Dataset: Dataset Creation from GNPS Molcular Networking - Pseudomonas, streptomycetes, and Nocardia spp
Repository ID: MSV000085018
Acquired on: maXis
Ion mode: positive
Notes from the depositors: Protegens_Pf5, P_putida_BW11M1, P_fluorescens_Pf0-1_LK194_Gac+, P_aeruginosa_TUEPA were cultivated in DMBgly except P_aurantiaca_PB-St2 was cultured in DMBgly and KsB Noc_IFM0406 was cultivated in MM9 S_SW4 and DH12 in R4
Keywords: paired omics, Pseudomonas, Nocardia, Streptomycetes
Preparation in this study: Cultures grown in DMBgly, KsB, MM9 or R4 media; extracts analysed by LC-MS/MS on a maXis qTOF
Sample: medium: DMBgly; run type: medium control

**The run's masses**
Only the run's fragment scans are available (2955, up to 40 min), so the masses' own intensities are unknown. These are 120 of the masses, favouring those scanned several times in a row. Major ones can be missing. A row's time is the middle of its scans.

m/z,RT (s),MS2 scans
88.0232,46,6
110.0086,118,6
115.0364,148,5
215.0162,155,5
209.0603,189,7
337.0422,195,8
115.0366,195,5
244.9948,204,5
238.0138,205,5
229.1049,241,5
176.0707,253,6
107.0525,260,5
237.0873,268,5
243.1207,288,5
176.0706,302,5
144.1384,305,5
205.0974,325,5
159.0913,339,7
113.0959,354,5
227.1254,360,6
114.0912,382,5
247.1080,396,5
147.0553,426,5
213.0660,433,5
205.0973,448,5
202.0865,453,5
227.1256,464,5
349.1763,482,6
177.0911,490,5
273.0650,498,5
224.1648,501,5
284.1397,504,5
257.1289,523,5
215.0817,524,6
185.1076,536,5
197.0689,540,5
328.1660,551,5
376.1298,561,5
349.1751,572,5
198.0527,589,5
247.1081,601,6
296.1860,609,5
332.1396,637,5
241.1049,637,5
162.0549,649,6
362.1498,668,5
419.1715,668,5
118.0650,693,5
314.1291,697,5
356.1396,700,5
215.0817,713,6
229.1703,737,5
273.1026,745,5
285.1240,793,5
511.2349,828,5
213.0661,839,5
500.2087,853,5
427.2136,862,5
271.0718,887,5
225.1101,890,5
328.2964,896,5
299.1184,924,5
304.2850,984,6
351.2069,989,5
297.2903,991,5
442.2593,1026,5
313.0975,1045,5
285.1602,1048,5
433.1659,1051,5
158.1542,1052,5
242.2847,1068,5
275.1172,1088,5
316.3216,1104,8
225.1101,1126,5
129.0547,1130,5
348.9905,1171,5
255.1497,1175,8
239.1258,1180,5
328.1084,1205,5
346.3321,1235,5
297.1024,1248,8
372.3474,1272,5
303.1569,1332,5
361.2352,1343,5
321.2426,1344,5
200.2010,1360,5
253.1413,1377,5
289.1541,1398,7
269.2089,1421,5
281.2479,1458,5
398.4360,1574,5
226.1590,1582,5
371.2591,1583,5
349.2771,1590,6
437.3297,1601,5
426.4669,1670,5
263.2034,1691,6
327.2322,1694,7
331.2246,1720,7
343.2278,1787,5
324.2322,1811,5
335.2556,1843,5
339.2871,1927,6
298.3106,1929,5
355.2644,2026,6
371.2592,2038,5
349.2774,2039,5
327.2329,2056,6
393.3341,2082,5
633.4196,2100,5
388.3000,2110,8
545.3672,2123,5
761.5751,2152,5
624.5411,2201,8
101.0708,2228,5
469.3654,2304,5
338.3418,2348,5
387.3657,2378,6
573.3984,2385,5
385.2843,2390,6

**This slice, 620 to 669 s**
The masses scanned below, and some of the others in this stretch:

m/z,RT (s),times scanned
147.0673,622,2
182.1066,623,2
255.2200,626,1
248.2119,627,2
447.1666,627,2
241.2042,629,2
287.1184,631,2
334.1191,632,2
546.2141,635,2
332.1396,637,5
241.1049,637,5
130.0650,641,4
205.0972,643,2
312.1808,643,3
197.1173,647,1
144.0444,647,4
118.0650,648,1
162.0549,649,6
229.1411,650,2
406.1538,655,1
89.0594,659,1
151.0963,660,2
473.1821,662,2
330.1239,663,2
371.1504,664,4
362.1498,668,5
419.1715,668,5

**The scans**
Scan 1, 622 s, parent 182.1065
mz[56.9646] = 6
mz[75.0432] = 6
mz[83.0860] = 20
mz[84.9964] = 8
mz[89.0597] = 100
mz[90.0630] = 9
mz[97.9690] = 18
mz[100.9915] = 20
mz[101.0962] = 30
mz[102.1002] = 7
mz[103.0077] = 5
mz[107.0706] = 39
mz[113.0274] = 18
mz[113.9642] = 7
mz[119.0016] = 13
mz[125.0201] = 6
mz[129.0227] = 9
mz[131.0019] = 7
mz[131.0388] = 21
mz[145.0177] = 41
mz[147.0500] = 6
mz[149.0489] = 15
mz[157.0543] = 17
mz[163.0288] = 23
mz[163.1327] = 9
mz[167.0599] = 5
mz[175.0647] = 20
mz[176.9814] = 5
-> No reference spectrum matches. No confident formula. Small ions: 101.0962 C6H13O+.

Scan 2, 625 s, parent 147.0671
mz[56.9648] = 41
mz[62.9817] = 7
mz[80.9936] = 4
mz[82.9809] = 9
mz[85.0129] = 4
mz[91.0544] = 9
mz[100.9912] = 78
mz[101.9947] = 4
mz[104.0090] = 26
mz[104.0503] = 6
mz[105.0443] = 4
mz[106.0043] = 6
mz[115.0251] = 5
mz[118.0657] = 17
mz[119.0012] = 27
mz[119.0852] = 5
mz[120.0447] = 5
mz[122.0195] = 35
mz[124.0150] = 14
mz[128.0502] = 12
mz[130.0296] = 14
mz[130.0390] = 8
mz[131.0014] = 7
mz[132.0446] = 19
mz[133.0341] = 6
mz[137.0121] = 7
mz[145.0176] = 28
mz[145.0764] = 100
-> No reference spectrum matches. No confident formula. Small ions: 118.0657 C8H8N+, 104.0503 C7H6N+, 91.0544 C7H7+.

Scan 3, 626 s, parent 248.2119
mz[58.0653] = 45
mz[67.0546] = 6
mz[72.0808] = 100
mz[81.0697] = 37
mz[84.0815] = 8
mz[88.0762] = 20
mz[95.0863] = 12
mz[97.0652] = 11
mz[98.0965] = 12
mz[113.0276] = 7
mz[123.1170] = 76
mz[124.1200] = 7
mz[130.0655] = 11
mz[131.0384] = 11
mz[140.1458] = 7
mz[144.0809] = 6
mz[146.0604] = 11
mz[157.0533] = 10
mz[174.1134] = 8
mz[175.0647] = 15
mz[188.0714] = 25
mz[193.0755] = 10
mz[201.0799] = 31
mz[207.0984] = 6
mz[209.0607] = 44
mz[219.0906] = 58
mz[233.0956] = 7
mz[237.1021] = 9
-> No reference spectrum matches. No confident formula. Small ions: 123.1170 C9H15+, 98.0965 C6H12N+, 95.0863 C7H11+, 84.0815 C5H10N+, 81.0697 C6H9+, 72.0808 C4H10N+, 67.0546 C5H7+, 58.0653 C3H8N+.

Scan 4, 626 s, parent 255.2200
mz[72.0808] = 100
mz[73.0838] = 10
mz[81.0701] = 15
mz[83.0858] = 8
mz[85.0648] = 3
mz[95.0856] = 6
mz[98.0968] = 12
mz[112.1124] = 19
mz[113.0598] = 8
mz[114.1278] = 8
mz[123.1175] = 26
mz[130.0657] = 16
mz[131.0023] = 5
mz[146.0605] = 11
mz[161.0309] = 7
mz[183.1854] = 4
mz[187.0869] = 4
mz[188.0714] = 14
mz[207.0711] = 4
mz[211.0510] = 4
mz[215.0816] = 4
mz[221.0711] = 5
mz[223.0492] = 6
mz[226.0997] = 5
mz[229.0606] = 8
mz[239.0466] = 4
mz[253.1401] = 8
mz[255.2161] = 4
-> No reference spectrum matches. No confident formula. Small ions: 114.1278 C7H16N+, 112.1124 C7H14N+, 98.0968 C6H12N+, 72.0808 C4H10N+.

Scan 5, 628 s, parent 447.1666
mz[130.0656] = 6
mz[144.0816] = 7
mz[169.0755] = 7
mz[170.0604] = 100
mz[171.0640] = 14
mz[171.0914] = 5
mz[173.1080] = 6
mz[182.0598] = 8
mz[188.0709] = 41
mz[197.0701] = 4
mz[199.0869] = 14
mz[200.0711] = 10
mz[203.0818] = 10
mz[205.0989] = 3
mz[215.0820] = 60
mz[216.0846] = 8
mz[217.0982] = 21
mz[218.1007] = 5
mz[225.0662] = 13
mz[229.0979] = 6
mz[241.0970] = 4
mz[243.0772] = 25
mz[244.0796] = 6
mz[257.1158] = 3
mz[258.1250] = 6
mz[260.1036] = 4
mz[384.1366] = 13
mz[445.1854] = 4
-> Likely formula C24H22N4O5 ([M+H]+, ion C24H23N4O5+). Confidence 0.99.
Annotated peaks:
130.0656: C9H8N+
144.0816: C10H10N+
169.0755: C11H9N2+
170.0604: C11H8NO+
171.0914: C11H11N2+
173.1080: C11H13N2+
182.0598: C12H8NO+
188.0709: C11H10NO2+
199.0869: C12H11N2O+
200.0711: C12H10NO2+
203.0818: C11H11N2O2+
215.0820: C12H11N2O2+
217.0982: C12H13N2O2+
225.0662: C13H9N2O2+
229.0979: C13H13N2O2+
243.0772: C13H11N2O3+
258.1250: C14H16N3O2+
384.1366: C23H18N3O3+ (loss of CH5NO2)

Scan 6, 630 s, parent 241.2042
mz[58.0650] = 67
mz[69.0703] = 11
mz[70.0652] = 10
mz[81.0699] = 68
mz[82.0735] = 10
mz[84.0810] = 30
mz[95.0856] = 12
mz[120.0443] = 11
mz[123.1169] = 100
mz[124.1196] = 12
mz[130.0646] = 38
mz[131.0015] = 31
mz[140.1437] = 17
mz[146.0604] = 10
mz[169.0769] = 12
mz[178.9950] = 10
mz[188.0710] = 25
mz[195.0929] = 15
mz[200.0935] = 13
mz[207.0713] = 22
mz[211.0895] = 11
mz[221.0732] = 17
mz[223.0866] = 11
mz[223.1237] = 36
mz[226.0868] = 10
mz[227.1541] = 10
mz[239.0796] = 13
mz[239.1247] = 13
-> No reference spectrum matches. No confident formula. Small ions: 140.1437 C9H18N+, 84.0810 C5H10N+, 70.0652 C4H8N+, 58.0650 C3H8N+. Possible markers: 84.0810 (lysine or pipecolate immonium).

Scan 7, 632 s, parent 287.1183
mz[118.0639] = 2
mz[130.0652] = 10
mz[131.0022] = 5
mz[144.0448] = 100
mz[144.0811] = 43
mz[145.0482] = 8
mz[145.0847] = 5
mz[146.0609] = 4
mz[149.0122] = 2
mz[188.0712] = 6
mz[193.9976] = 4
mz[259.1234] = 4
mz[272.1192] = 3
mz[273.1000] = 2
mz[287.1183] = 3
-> Best ion formula, uncertain: C19H15N2O+. Confidence 0.59.
Annotated peaks:
130.0652: C9H8N+
144.0448: C9H6NO+
144.0811: C10H10N+
146.0609: C9H8NO+
259.1234: C18H15N2+ (loss of CO)
287.1183: C19H15N2O+ (precursor)
Candidates for C19H14N2O [M+H]+, with the chance of each:
1,3-bis(1H-indol-3-yl)prop-2-en-1-one, O=C(C=Cc1c[nH]c2ccccc12)c1c[nH]c2ccccc12 (0.21)
not listed (0.79)

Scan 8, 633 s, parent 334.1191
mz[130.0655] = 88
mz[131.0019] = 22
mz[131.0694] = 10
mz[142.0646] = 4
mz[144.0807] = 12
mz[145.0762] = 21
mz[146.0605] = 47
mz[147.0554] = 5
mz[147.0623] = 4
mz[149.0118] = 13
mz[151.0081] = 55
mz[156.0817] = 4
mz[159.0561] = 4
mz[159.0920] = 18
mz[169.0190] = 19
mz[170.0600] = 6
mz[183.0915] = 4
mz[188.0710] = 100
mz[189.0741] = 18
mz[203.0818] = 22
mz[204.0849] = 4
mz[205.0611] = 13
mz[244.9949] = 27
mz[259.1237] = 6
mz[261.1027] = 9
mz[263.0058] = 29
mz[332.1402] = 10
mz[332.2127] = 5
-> Reads as calcium adduct ion (CaC9H27N2O6Cl+). Confidence 0.51.

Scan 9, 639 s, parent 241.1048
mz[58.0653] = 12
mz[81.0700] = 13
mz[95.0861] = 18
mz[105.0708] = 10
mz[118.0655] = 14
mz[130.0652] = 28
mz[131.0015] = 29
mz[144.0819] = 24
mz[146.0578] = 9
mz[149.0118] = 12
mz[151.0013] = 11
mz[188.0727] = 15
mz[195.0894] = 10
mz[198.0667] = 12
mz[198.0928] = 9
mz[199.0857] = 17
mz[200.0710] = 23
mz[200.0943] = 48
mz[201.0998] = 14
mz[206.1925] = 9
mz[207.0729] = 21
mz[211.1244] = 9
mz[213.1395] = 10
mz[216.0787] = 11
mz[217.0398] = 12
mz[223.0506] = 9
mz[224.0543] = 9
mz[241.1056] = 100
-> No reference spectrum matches. No confident formula. Small ions: 130.0652 C9H8N+, 118.0655 C8H8N+, 105.0708 C8H9+, 95.0861 C7H11+, 81.0700 C6H9+, 58.0653 C3H8N+. Possible markers: 130.0652 (indole methylene).

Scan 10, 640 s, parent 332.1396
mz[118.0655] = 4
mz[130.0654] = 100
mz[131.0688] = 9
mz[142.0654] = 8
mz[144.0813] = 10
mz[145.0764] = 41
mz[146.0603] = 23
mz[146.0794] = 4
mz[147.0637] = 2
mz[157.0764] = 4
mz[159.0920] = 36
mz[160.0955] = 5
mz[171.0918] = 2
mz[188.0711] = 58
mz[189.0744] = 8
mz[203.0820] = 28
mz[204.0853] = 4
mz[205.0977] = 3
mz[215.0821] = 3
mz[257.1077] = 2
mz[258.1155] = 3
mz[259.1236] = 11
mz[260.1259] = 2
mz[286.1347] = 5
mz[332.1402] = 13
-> Likely formula C20H17N3O2 ([M+H]+, ion C20H18N3O2+). Confidence 0.98.
Annotated peaks:
130.0654: C9H8N+
142.0654: C10H8N+
144.0813: C10H10N+
145.0764: C9H9N2+
146.0603: C9H8NO+
157.0764: C10H9N2+
159.0920: C10H11N2+
188.0711: C11H10NO2+
203.0820: C11H11N2O2+
259.1236: C18H15N2+ (loss of C2H3NO2)
286.1347: C19H16N3+ (loss of CH2O2)
332.1402: C20H18N3O2+ (precursor)
Candidates for C20H17N3O2 [M+H]+, with the chance of each:
O=C(O)C1Cc2c([nH]c3ccccc23)C(c2c[nH]c3ccccc23)N1 (0.07)
O=C(O)C(Cc1c[nH]c2ccccc12)N=Cc1c[nH]c2ccccc12 (0.05)
not listed (0.88)

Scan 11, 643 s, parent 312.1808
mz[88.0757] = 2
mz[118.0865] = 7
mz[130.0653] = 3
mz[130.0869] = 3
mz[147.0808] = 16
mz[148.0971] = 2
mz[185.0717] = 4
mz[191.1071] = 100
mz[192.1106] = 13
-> Best ion formula, uncertain: C16H26NO5+. Confidence 0.58.
Annotated peaks:
118.0865: C5H12NO2+
147.0808: C10H11O+
191.1071: C12H15O2+

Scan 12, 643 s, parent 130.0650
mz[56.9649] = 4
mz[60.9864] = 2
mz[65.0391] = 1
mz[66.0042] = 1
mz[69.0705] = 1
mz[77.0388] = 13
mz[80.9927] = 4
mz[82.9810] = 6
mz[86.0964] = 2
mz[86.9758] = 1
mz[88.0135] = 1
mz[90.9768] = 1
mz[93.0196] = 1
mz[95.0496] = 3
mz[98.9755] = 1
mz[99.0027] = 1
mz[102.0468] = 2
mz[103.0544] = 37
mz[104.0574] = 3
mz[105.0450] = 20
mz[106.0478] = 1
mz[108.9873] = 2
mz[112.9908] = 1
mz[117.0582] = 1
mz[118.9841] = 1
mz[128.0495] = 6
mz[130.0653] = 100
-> Ion formula C9H8N+; adduct and structure open. Possibly formed in the source. Confidence 1.00.
Annotated peaks:
77.0388: C6H5+ (loss of C3H3N)
103.0544: C8H7+ (loss of HCN)
130.0653: C9H8N+ (precursor)

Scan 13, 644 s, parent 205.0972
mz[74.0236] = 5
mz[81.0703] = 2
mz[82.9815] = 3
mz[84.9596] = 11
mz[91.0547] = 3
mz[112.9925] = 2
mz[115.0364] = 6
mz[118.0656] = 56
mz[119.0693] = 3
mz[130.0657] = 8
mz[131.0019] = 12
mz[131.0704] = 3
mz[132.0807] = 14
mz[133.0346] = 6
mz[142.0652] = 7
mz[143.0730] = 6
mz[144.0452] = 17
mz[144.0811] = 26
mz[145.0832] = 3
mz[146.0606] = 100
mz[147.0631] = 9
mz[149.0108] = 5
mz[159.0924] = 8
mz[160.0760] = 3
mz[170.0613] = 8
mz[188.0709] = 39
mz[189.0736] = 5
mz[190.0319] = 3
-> Likely formula C11H12N2O2 ([M+H]+, ion C11H13N2O2+). Confidence 0.93.
Annotated peaks:
74.0236: C2H4NO2+
118.0656: C8H8N+ (loss of C3H5NO2)
130.0657: C9H8N+ (loss of C2H5NO2)
132.0807: C9H10N+ (loss of C2H3NO2)
142.0652: C10H8N+ (loss of CH5NO2)
144.0452: C9H6NO+ (loss of C2H7NO)
144.0811: C10H10N+ (loss of CH3NO2)
146.0606: C9H8NO+ (loss of C2H5NO)
159.0924: C10H11N2+ (loss of CH2O2)
170.0613: C11H8NO+ (loss of H2O + NH3)
188.0709: C11H10NO2+ (loss of NH3)

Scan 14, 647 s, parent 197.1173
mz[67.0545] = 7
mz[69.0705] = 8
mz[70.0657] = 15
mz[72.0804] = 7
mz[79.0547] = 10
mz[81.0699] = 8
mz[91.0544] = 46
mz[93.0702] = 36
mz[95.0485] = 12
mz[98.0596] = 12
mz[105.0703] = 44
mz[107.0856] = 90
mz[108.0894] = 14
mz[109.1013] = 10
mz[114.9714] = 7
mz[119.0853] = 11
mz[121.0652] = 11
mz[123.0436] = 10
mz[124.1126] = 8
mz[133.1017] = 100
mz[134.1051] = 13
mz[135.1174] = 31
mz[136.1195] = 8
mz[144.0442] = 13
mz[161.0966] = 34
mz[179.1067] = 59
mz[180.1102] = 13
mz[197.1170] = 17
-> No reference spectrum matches. No confident formula. Mass differences fit H2O to 179.1067, 2 H2O to 161.0966, CH2O2 + H2O to 133.1017. Small ions: 135.1174 C10H15+, 133.1017 C10H13+, 124.1126 C8H14N+, 121.0652 C8H9O+, 119.0853 C9H11+, 109.1013 C8H13+, 107.0856 C8H11+, 105.0703 C8H9+, 93.0702 C7H9+, 91.0544 C7H7+, 81.0699 C6H9+, 79.0547 C6H7+, 72.0804 C4H10N+, 69.0705 C5H9+, 67.0545 C5H7+. Possible markers: 91.0544 (benzyl or tropylium).

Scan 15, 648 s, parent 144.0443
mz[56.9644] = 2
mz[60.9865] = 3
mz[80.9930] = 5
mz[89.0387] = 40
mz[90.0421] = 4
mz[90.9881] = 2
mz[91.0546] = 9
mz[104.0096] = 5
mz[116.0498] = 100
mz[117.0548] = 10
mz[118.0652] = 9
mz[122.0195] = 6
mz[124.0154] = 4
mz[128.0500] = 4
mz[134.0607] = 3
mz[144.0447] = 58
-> Ion formula C9H6NO+; adduct and structure open. Confidence 1.00.
Annotated peaks:
89.0387: C7H5+ (loss of C2HNO)
116.0498: C8H6N+ (loss of CO)
144.0447: C9H6NO+ (precursor)
Candidates for C9H7NO2 [M+H-H2O]+, with the chance of each:
Indole-3-carboxylic acid, O=C(O)c1c[nH]c2ccccc12 (0.14)
not listed (0.86)

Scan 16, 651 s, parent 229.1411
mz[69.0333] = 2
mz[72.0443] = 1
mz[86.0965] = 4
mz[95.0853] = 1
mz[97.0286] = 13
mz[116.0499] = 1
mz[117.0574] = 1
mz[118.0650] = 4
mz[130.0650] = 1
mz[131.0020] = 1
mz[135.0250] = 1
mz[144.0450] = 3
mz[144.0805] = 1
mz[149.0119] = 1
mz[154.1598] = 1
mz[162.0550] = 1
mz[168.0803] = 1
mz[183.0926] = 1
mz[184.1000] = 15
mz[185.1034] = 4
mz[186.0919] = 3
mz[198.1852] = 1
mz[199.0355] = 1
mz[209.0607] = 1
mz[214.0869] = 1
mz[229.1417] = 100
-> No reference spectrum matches. No confident formula. Small ions: 118.0650 C8H8N+, 86.0965 C5H12N+. Possible markers: 86.0965 (leucine or isoleucine immonium).

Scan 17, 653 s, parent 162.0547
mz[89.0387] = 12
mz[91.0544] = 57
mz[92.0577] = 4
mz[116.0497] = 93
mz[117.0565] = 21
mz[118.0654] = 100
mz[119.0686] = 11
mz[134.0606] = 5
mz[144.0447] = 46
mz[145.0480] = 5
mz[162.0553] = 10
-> C9H7NO2, seen as [M+H]+. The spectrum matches Indole-3-carboxylic acid, O=C(O)c1c[nH]c2ccccc12 (MSI level 2).
Annotated peaks:
89.0387: C7H5+ (loss of C2H3NO2)
91.0544: C7H7+ (loss of C2HNO2)
116.0497: C8H6N+ (loss of CH2O2)
118.0654: C8H8N+ (loss of CO2)
144.0447: C9H6NO+ (loss of H2O)
162.0553: C9H8NO2+ (precursor)

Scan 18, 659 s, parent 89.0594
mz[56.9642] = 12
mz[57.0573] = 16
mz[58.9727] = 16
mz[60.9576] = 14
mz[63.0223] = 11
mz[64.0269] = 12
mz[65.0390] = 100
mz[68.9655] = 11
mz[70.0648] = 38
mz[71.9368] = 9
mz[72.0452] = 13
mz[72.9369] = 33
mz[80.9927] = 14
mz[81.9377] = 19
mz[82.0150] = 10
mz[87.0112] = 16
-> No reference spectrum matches. No confident formula.

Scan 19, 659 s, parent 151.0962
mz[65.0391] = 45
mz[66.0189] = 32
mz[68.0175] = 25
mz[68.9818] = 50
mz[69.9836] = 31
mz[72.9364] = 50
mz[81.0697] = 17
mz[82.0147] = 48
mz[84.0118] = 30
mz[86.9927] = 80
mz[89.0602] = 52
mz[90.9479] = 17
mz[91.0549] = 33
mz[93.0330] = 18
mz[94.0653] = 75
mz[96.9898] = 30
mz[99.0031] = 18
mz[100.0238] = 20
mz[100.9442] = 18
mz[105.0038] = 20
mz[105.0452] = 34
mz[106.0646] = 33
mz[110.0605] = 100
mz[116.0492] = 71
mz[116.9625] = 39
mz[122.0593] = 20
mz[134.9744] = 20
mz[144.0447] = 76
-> Likely formula C6H14O4 ([M+H]+, ion C6H15O4+). Much of the strong signal is not assigned to this ion.

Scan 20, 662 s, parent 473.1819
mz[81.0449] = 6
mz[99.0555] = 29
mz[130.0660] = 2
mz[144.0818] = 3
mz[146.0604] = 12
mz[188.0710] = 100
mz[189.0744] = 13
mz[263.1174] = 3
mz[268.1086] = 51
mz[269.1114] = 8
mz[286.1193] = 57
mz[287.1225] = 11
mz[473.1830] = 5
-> Best ion formula, uncertain: C26H25N4O5+. Confidence 0.81.
Annotated peaks:
81.0449: C4H5N2+
99.0555: C4H7N2O+
146.0604: C9H8NO+
188.0710: C11H10NO2+
268.1086: C15H14N3O2+
286.1193: C15H16N3O3+
473.1830: C26H25N4O5+ (precursor)

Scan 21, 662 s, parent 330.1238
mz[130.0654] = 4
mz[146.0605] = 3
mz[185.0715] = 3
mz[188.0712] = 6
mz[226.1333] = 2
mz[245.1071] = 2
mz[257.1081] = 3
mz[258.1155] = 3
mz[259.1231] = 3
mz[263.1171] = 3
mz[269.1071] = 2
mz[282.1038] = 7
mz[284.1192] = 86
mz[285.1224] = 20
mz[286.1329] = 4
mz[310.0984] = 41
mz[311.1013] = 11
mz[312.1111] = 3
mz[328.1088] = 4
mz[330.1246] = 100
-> Likely formula C20H15N3O2 ([M+H]+, ion C20H16N3O2+). Confidence 0.83.
Annotated peaks:
130.0654: C9H8N+
188.0712: C11H10NO2+
282.1038: C19H12N3+ (loss of CH4O2)
284.1192: C19H14N3+ (loss of CH2O2)
330.1246: C20H16N3O2+ (precursor)
Candidates for C20H15N3O2 [M+H]+, with the chance of each:
O=C(O)C1Cc2c([nH]c3ccccc23)C(c2c[nH]c3ccccc23)=N1 (in silico) (0.16)
O=C1NC(O)C2=C1N1c3ccccc3CC1c1[nH]c3ccccc3c12 (0.06)
not listed (0.78)

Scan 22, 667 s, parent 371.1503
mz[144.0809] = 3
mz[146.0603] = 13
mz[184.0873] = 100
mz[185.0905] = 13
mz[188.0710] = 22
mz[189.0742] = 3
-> Best ion formula, uncertain: C22H19N4O2+. Confidence 0.58.
Annotated peaks:
146.0603: C9H8NO+
184.0873: C11H10N3+
188.0710: C11H10NO2+

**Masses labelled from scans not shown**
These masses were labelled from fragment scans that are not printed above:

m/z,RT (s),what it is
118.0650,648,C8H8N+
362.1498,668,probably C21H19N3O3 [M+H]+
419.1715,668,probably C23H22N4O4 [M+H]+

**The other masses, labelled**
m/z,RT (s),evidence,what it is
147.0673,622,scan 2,unknown
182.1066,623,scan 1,unknown
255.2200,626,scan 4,unknown
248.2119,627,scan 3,unknown
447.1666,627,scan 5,probably C24H22N4O5 [M+H]+
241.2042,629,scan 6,unknown
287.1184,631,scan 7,tentatively C19H15N2O+
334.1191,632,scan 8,probably a calcium adduct ion
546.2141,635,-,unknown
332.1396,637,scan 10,probably C20H17N3O2 [M+H]+
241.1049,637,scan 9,unknown
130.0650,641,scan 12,C9H8N+
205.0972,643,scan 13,probably C11H12N2O2 [M+H]+
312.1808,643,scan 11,tentatively C16H26NO5+
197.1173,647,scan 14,unknown
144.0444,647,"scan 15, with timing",probably [M+H-H2O]+ of the molecule that gives 162.0549 (putatively Indole-3-carboxylic acid)
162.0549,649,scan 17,"putatively Indole-3-carboxylic acid, C9H7NO2 [M+H]+"
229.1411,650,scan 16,unknown
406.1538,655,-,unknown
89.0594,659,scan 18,unknown
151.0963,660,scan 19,probably C6H14O4 [M+H]+ (the spectrum may be mixed)
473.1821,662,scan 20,tentatively C26H25N4O5+
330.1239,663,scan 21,probably C20H15N3O2 [M+H]+
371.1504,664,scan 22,tentatively C22H19N4O2+

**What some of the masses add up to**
- At 649 s, 2 masses probably come from one molecule, putatively Indole-3-carboxylic acid (C9H7NO2): 162.0549 [M+H]+ and 144.0444 [M+H-H2O]+.